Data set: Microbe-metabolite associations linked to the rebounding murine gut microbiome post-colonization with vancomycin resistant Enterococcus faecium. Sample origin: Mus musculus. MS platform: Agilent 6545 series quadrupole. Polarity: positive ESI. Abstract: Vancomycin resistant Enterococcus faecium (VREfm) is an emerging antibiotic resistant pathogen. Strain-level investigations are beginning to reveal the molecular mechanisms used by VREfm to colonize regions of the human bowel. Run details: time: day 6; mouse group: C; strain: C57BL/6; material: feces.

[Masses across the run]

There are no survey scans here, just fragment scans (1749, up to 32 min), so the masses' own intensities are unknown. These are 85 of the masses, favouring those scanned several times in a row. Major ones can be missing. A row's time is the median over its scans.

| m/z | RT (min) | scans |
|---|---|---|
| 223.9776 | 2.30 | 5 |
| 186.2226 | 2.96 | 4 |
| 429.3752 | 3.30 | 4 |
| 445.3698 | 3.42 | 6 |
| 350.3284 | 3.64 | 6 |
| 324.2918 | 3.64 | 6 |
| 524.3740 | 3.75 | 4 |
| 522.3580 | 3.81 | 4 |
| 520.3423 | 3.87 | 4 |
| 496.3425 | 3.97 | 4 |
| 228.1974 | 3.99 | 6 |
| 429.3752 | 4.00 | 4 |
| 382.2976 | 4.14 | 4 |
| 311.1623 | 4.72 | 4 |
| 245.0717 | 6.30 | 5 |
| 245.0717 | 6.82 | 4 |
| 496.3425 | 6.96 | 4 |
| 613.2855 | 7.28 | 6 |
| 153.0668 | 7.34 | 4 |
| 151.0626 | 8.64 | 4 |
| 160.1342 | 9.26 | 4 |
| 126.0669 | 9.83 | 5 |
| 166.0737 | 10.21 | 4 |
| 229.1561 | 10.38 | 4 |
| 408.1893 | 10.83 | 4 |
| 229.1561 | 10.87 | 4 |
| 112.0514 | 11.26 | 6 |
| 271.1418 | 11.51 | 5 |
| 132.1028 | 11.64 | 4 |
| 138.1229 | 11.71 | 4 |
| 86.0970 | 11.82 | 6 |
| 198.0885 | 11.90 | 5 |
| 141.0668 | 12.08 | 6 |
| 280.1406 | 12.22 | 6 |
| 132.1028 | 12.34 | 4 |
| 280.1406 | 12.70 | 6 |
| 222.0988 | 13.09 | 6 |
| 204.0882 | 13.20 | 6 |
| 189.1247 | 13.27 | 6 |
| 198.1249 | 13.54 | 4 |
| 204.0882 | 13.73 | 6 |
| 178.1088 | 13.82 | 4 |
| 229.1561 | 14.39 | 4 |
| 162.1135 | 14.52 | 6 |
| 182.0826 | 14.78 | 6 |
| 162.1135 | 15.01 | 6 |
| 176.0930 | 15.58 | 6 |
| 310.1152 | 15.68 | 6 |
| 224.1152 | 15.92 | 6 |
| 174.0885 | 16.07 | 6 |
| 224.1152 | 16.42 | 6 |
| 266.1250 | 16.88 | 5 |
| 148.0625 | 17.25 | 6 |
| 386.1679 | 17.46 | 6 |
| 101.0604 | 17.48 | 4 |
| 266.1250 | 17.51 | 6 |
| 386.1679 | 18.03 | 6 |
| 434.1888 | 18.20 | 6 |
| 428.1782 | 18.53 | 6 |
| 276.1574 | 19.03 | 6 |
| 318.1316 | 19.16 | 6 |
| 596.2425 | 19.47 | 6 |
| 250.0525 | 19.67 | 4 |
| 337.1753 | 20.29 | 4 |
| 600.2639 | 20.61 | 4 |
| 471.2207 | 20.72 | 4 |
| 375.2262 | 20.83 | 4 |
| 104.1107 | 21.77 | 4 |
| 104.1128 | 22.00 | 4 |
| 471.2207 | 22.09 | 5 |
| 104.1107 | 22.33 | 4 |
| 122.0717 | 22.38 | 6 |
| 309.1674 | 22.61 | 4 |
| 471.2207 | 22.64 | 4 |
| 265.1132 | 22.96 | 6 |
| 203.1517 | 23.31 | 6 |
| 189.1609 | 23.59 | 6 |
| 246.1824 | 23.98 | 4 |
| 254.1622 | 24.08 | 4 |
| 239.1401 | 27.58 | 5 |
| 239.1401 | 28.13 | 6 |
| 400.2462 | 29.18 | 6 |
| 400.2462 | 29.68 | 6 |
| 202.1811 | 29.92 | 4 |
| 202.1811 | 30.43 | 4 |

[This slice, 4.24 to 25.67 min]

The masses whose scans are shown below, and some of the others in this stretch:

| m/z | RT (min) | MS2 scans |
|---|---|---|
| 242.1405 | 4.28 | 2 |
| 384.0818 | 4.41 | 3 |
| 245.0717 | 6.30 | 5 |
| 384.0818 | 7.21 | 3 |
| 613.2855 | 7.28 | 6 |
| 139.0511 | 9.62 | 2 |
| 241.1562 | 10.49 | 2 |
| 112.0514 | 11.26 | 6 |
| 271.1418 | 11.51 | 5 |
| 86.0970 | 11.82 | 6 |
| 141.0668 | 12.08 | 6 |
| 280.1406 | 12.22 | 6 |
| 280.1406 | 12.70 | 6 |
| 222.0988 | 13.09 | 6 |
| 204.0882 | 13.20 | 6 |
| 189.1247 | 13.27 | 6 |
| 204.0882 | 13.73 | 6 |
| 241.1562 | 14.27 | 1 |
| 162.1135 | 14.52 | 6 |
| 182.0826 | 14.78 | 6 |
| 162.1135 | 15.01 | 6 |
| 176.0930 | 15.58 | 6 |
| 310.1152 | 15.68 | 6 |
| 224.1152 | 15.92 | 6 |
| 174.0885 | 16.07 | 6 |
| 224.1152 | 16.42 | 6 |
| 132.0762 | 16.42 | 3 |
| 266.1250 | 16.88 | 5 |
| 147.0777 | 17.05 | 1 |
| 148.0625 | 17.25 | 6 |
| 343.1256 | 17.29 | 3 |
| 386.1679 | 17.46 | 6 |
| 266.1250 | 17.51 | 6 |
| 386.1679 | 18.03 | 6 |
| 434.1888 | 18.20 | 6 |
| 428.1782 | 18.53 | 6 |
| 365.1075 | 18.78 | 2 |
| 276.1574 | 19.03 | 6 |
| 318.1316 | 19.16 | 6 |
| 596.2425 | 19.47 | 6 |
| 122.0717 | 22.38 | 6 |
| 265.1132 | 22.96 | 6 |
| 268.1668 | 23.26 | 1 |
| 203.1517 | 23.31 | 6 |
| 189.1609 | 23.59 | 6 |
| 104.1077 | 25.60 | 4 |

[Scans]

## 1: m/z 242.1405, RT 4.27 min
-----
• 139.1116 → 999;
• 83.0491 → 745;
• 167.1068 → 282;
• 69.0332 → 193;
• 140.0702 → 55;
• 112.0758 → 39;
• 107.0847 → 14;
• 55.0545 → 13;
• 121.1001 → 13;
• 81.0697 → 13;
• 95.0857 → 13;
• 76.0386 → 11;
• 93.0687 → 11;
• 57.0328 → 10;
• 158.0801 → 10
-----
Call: Tentative composition C12H20NO4+. This scan alone may not settle the call.
Annotated peaks: 167.1068: C10H15O2+ loss of C2H5NO2; 140.0702: C7H10NO2+ loss of C5H10O2; 139.1116: C9H15O+ loss of C3H5NO3; 83.0491: C5H7O+ loss of C7H13NO3; 69.0332: C4H5O+ loss of C8H15NO3

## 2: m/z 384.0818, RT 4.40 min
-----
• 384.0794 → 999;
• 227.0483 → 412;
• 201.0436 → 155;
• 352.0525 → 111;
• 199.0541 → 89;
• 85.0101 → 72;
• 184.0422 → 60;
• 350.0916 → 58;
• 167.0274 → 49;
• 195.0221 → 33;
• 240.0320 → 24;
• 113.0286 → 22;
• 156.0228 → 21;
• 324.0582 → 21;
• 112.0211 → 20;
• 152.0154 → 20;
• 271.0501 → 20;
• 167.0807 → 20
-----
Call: Ion C14H18N5O4S2+, likely [M+H]+ of C14H17N5O4S2; structure open. This scan alone may not settle the call.
Annotated peaks: 384.0794: C14H18N5O4S2+ (precursor); 352.0525: C13H14N5O3S2+ loss of CH4O; 350.0916: C14H16N5O4S+ loss of H2S; 324.0582: C12H14N5O2S2+ loss of C2H4O2; 271.0501: C9H11N4O4S+ loss of C5H7NS; 240.0320: C10H10NO4S+ loss of C4H8N4S; 227.0483: C9H11N2O3S+ loss of C5H7N3OS; 199.0541: C8H11N2O2S+ loss of C6H7N3O2S; 195.0221: C8H7N2O2S+ loss of C6H11N3O2S; 184.0422: C8H10NO2S+; 167.0807: C8H11N2O2+; 167.0274: C7H7N2OS+; 156.0228: C5H6N3OS+; 152.0154: C7H6NOS+; 112.0211: C5H6NS+; 85.0101: C4H5S+
Chance of each structure for C14H17N5O4S2 [M+H]+: COCC1=CSC2C(NC(=O)C(=NOC)c3csc(N)n3)C(=O)N2C1 (in silico): 0.10; none of these: 0.90

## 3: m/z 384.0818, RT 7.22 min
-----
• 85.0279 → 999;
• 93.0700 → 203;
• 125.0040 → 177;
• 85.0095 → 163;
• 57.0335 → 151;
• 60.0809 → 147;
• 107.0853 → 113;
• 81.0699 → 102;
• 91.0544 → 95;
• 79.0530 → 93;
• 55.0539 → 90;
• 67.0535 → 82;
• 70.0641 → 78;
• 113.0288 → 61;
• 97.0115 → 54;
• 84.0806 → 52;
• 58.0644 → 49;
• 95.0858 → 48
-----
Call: Ion C14H18N5O4S2+, likely [M+H]+ of C14H17N5O4S2; structure open.
Annotated peaks: 125.0040: C4H3N3S+•; 107.0853: C8H11+; 97.0115: C5H5S+; 95.0858: C7H11+; 93.0700: C7H9+; 91.0544: C7H7+; 85.0279: C4H5O2+; 84.0806: C5H10N+; 81.0699: C6H9+; 70.0641: C4H8N+; 67.0535: C5H7+; 60.0809: C3H10N+; 58.0644: C3H8N+; 57.0335: C3H5O+; 55.0539: C4H7+
Chance of each structure for C14H17N5O4S2 [M+H]+: COCC1=CSC2C(NC(=O)C(=NOC)c3csc(N)n3)C(=O)N2C1 (in silico): 0.16; none of these: 0.84

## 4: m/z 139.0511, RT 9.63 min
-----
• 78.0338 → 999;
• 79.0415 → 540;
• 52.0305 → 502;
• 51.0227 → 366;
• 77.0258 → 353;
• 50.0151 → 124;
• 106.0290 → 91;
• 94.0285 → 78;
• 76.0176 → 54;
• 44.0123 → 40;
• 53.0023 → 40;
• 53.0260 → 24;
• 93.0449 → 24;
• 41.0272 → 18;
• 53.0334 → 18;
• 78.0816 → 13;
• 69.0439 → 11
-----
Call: Tentatively Nicotinamide N-oxide, NC(=O)c1ccc[n+]([O-])c1 (C6H6N2O2, [M+H]+).
Annotated peaks: 94.0285: C5H4NO+ loss of CH3NO; 79.0415: C5H5N+•; 78.0338: C5H4N+ loss of CH3NO2; 77.0258: C5H3N+•; 51.0227: C4H3+ loss of C2H4N2O2; 50.0151: C4H2+•; 44.0123: CH2NO+ loss of C5H5NO
Chance of each structure: Nicotinamide N-oxide, NC(=O)c1ccc[n+]([O-])c1 as [M+H]+: 0.60; 1-aminopyridin-1-ium-4-carboxylic acid, N[n+]1ccc(C(=O)O)cc1 as [M+H]+: 0.07; 1-oxidopyridin-1-ium-4-carboxamide, NC(=O)c1cc[n+]([O-])cc1 as [M+H]+: 0.03; none of these: 0.30

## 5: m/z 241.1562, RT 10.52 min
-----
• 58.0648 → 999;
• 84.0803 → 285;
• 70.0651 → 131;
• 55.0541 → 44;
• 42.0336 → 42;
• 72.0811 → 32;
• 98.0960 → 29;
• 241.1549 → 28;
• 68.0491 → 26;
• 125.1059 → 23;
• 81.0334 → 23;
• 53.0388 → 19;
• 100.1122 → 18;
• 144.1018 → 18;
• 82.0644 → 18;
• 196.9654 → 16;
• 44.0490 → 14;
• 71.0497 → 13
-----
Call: Ion formula C12H21N2O3+; adduct and structure open.
Annotated peaks: 241.1549: C12H21N2O3+ (precursor); 84.0803: C5H10N+ loss of C7H11NO3; 70.0651: C4H8N+ loss of C8H13NO3; 58.0648: C3H8N+ loss of C9H13NO3; 55.0541: C4H7+ loss of C8H14N2O3; 42.0336: C2H4N+ loss of C10H17NO3

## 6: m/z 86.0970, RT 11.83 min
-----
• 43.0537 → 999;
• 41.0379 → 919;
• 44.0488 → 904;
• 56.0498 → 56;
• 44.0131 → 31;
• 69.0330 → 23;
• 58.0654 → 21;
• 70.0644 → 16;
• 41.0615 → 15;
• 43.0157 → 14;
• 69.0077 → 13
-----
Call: Ion C5H12N+, likely [M+H]+ of C5H11N; structure open.
Annotated peaks: 56.0498: C3H6N+ loss of C2H6; 44.0488: C2H6N+ loss of C3H6; 43.0537: C3H7+ loss of C2H5N; 41.0379: C3H5+ loss of C2H7N
Chance of each structure for C5H11N [M+H]+: 1-propylaziridine, CCCN1CC1: 0.05; 3-methylbutan-1-imine, CC(C)CC=N: 0.05; pentan-2-imine, CCCC(C)=N: 0.04; none of these: 0.86

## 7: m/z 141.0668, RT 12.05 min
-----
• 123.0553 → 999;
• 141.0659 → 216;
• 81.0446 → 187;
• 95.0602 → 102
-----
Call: Tentatively imidazole propionate, O=C(O)CCc1c[nH]cn1 (C6H8N2O2, [M+H]+). Likely class: Azoles.
Annotated peaks: 141.0659: C6H9N2O2+ (precursor); 123.0553: C6H7N2O+ loss of H2O; 95.0602: C5H7N2+ loss of CH2O2; 81.0446: C4H5N2+ loss of C2H4O2
Chance of each structure for C6H8N2O2 [M+H]+: imidazole propionate, O=C(O)CCc1c[nH]cn1: 0.53; 2-(1,2-dihydropyrazin-2-yl)acetic acid, O=C(O)CC1C=NC=CN1: 0.05; none of these: 0.42

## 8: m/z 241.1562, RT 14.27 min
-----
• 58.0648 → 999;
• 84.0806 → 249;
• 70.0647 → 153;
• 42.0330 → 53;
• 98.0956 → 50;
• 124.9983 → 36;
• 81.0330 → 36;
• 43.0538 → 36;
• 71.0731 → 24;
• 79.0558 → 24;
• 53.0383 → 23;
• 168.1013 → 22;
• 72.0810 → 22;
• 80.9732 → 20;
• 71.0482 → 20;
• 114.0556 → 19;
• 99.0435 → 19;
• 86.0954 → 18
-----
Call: Ion formula C12H21N2O3+; adduct and structure open.
Annotated peaks: 98.0956: C6H12N+ loss of C6H9NO3; 84.0806: C5H10N+ loss of C7H11NO3; 70.0647: C4H8N+ loss of C8H13NO3; 58.0648: C3H8N+ loss of C9H13NO3; 42.0330: C2H4N+ loss of C10H17NO3

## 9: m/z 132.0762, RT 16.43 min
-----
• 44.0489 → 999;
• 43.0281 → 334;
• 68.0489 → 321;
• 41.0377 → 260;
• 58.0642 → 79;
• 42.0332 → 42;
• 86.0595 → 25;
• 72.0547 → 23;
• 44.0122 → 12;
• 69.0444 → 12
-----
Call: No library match. No formula scored well. Low-mass fragments fit 68.0489 C4H6N+, 44.0489 C2H6N+.

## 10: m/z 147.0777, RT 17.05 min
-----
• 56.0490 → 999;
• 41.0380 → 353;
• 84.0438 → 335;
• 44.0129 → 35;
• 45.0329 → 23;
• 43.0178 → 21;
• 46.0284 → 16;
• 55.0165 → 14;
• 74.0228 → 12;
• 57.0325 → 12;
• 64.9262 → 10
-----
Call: Likely Glutamine, NC(=O)CCC(N)C(=O)O (C5H10N2O3, [M+H]+). Likely class: Carboxylic acids and derivatives.
Annotated peaks: 84.0438: C4H6NO+ loss of CH5NO2; 56.0490: C3H6N+ loss of C2H5NO3; 41.0380: C3H5+ loss of C2H6N2O3
Chance of each structure for C5H10N2O3 [M+H]+: Glutamine, NC(=O)CCC(N)C(=O)O: 0.88; none of these: 0.12

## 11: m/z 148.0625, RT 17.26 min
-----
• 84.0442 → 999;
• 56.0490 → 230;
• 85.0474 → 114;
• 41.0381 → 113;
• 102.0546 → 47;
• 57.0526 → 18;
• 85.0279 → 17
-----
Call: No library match. No formula scored well. Low-mass fragments fit 84.0442 C4H6NO+, 56.0490 C3H6N+, 41.0381 C3H5+. Possible markers: 84.0442 (glutamate or glutamine fragment).

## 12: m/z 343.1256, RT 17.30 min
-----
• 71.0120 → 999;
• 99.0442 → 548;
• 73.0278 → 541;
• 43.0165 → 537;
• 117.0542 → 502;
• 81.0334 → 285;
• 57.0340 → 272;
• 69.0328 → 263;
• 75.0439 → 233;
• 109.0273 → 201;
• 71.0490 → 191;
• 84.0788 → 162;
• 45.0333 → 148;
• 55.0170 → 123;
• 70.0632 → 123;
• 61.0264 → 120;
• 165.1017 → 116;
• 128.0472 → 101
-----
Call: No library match. No formula scored well. Low-mass fragments fit 165.1017 C9H13N2O+, 117.0542 C5H9O3+, 99.0442 C5H7O2+, 81.0334 C5H5O+, 75.0439 C3H7O2+, 73.0278 C3H5O2+, 71.0490 C4H7O+, 57.0340 C3H5O+, 45.0333 C2H5O+.

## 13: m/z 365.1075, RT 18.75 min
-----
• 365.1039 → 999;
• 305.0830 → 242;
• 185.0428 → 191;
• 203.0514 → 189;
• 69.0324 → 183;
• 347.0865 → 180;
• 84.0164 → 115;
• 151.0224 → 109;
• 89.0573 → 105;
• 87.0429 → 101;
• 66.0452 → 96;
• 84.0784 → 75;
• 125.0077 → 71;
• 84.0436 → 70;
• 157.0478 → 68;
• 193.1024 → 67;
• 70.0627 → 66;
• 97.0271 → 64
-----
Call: Tentative composition C12H22NaO11+.

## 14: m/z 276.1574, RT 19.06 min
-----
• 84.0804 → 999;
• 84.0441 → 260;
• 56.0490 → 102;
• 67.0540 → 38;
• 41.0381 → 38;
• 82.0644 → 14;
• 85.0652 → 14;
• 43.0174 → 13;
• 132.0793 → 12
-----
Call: [M+H]+ of C11H21N3O5; a weak lead is lysylglutamic acid, NCCCCC(N)C(=O)NC(CCC(=O)O)C(=O)O or something close to it. Likely class: Carboxylic acids and derivatives.
Annotated peaks: 84.0804: C5H10N+ loss of C6H12N2O5; 84.0441: C4H6NO+ loss of C7H16N2O4; 56.0490: C3H6N+

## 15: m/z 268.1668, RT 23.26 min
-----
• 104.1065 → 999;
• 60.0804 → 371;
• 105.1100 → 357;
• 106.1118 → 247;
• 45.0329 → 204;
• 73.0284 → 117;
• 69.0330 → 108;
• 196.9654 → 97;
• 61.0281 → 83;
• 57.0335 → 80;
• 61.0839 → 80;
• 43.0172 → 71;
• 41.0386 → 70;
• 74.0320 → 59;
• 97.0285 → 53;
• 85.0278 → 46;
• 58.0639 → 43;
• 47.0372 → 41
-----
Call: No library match. No formula scored well. Losses from the precursor: C6H10O5 to 106.1118. Low-mass fragments fit 104.1065 C5H14NO+, 97.0285 C5H5O2+, 73.0284 C3H5O2+, 69.0330 C4H5O+, 61.0281 C2H5O2+, 60.0804 C3H10N+, 57.0335 C3H5O+, 45.0329 C2H5O+, 43.0172 C2H3O+, 41.0386 C3H5+. Possible markers: 104.1065 (choline).

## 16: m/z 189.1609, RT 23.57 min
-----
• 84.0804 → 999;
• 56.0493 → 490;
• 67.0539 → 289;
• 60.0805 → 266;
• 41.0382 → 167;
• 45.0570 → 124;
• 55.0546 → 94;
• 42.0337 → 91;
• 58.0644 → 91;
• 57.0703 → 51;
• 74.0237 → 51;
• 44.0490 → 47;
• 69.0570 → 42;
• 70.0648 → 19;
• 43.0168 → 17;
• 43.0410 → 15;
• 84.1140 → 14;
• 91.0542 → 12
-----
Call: [M+H]+ of Nepsilon,nepsilon,nepsilon-trimethyllysine (C9H20N2O2); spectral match. C[N+](C)(C)CCCCC(N)C(=O)[O-].
Annotated peaks: 84.0804: C5H10N+ loss of C4H11NO2; 74.0237: C2H4NO2+ loss of C7H17N; 67.0539: C5H7+; 60.0805: C3H10N+ protonated trimethylamine; 58.0644: C3H8N+ dimethyliminium; 57.0703: C4H9+ loss of C5H12N2O2; 56.0493: C3H6N+ loss of C6H15NO2; 55.0546: C4H7+ loss of C5H14N2O2; 44.0490: C2H6N+ loss of C7H15NO2; 42.0337: C2H4N+ loss of C7H17NO2; 41.0382: C3H5+ loss of C6H16N2O2

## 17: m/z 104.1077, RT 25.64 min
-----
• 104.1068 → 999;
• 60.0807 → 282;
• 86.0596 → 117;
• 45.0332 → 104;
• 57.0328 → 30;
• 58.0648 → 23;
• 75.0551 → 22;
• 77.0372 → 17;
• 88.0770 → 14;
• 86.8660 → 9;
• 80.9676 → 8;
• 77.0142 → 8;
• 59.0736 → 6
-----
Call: [M]+ of C5H14NO; probably Choline, C[N+](C)(C)CCO or a near isomer. Likely class: Organonitrogen compounds.
Annotated peaks: 104.1068: C5H14NO+ (precursor); 60.0807: C3H10N+ loss of C2H4O; 58.0648: C3H8N+ loss of C2H6O; 57.0328: C3H5O+; 45.0332: C2H5O+ loss of C3H9N
Chance of each structure for C5H14NO [M]+: Choline, C[N+](C)(C)CCO: 0.43; none of these: 0.57

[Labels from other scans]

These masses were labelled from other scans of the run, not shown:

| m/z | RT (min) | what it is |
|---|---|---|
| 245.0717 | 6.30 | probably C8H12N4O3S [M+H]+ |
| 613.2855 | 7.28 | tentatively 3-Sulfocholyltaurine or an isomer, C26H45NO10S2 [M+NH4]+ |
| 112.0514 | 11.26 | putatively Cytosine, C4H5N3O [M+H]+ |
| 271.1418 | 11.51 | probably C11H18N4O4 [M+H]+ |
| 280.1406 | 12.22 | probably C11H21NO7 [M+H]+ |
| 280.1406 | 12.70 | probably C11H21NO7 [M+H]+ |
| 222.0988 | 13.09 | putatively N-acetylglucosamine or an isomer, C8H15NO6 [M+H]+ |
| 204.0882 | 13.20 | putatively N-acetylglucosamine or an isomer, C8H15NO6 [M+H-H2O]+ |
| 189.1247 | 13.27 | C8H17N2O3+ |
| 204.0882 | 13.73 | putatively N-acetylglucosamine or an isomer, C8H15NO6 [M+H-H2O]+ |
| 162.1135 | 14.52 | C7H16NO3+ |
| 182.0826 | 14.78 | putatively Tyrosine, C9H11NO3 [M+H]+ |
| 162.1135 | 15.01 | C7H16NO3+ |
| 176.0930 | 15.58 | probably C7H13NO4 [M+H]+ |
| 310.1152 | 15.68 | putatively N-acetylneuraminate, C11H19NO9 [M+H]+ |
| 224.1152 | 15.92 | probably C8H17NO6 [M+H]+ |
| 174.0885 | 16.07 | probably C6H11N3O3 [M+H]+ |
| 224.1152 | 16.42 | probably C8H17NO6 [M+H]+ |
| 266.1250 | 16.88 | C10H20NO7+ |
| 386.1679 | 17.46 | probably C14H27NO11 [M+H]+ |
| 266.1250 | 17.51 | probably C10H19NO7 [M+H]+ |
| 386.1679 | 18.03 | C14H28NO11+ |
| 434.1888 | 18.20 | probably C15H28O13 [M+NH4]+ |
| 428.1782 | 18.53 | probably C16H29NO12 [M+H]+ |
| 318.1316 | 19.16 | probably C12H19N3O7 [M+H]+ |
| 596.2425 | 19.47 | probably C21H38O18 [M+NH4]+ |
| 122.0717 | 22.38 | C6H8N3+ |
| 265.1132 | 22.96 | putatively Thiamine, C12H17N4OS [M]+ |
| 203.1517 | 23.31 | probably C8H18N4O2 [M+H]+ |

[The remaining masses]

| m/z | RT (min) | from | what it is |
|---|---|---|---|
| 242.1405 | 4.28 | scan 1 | tentatively C12H20NO4+ |
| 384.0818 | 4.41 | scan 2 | probably C14H17N5O4S2 [M+H]+ |
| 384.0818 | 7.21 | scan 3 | probably C14H17N5O4S2 [M+H]+ |
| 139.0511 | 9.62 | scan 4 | tentatively Nicotinamide N-oxide, C6H6N2O2 [M+H]+ |
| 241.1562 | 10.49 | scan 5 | C12H21N2O3+ |
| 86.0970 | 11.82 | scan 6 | probably C5H11N [M+H]+ |
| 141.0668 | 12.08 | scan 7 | tentatively imidazole propionate, C6H8N2O2 [M+H]+ |
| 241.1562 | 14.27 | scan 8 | C12H21N2O3+ |
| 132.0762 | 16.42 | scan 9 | no label |
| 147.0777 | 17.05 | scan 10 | likely Glutamine, C5H10N2O3 [M+H]+ |
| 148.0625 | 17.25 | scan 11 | no label |
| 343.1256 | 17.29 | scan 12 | no label |
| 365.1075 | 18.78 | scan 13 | tentatively C12H22NaO11+ |
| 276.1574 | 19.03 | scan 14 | tentatively lysylglutamic acid or an isomer, C11H21N3O5 [M+H]+ |
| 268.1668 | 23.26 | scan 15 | no label |
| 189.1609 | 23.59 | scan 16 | putatively Nepsilon,nepsilon,nepsilon-trimethyllysine, C9H20N2O2 [M+H]+ |
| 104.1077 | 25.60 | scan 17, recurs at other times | likely Choline or an isomer, C5H14NO [M]+ (perhaps background, or a peak's tail) |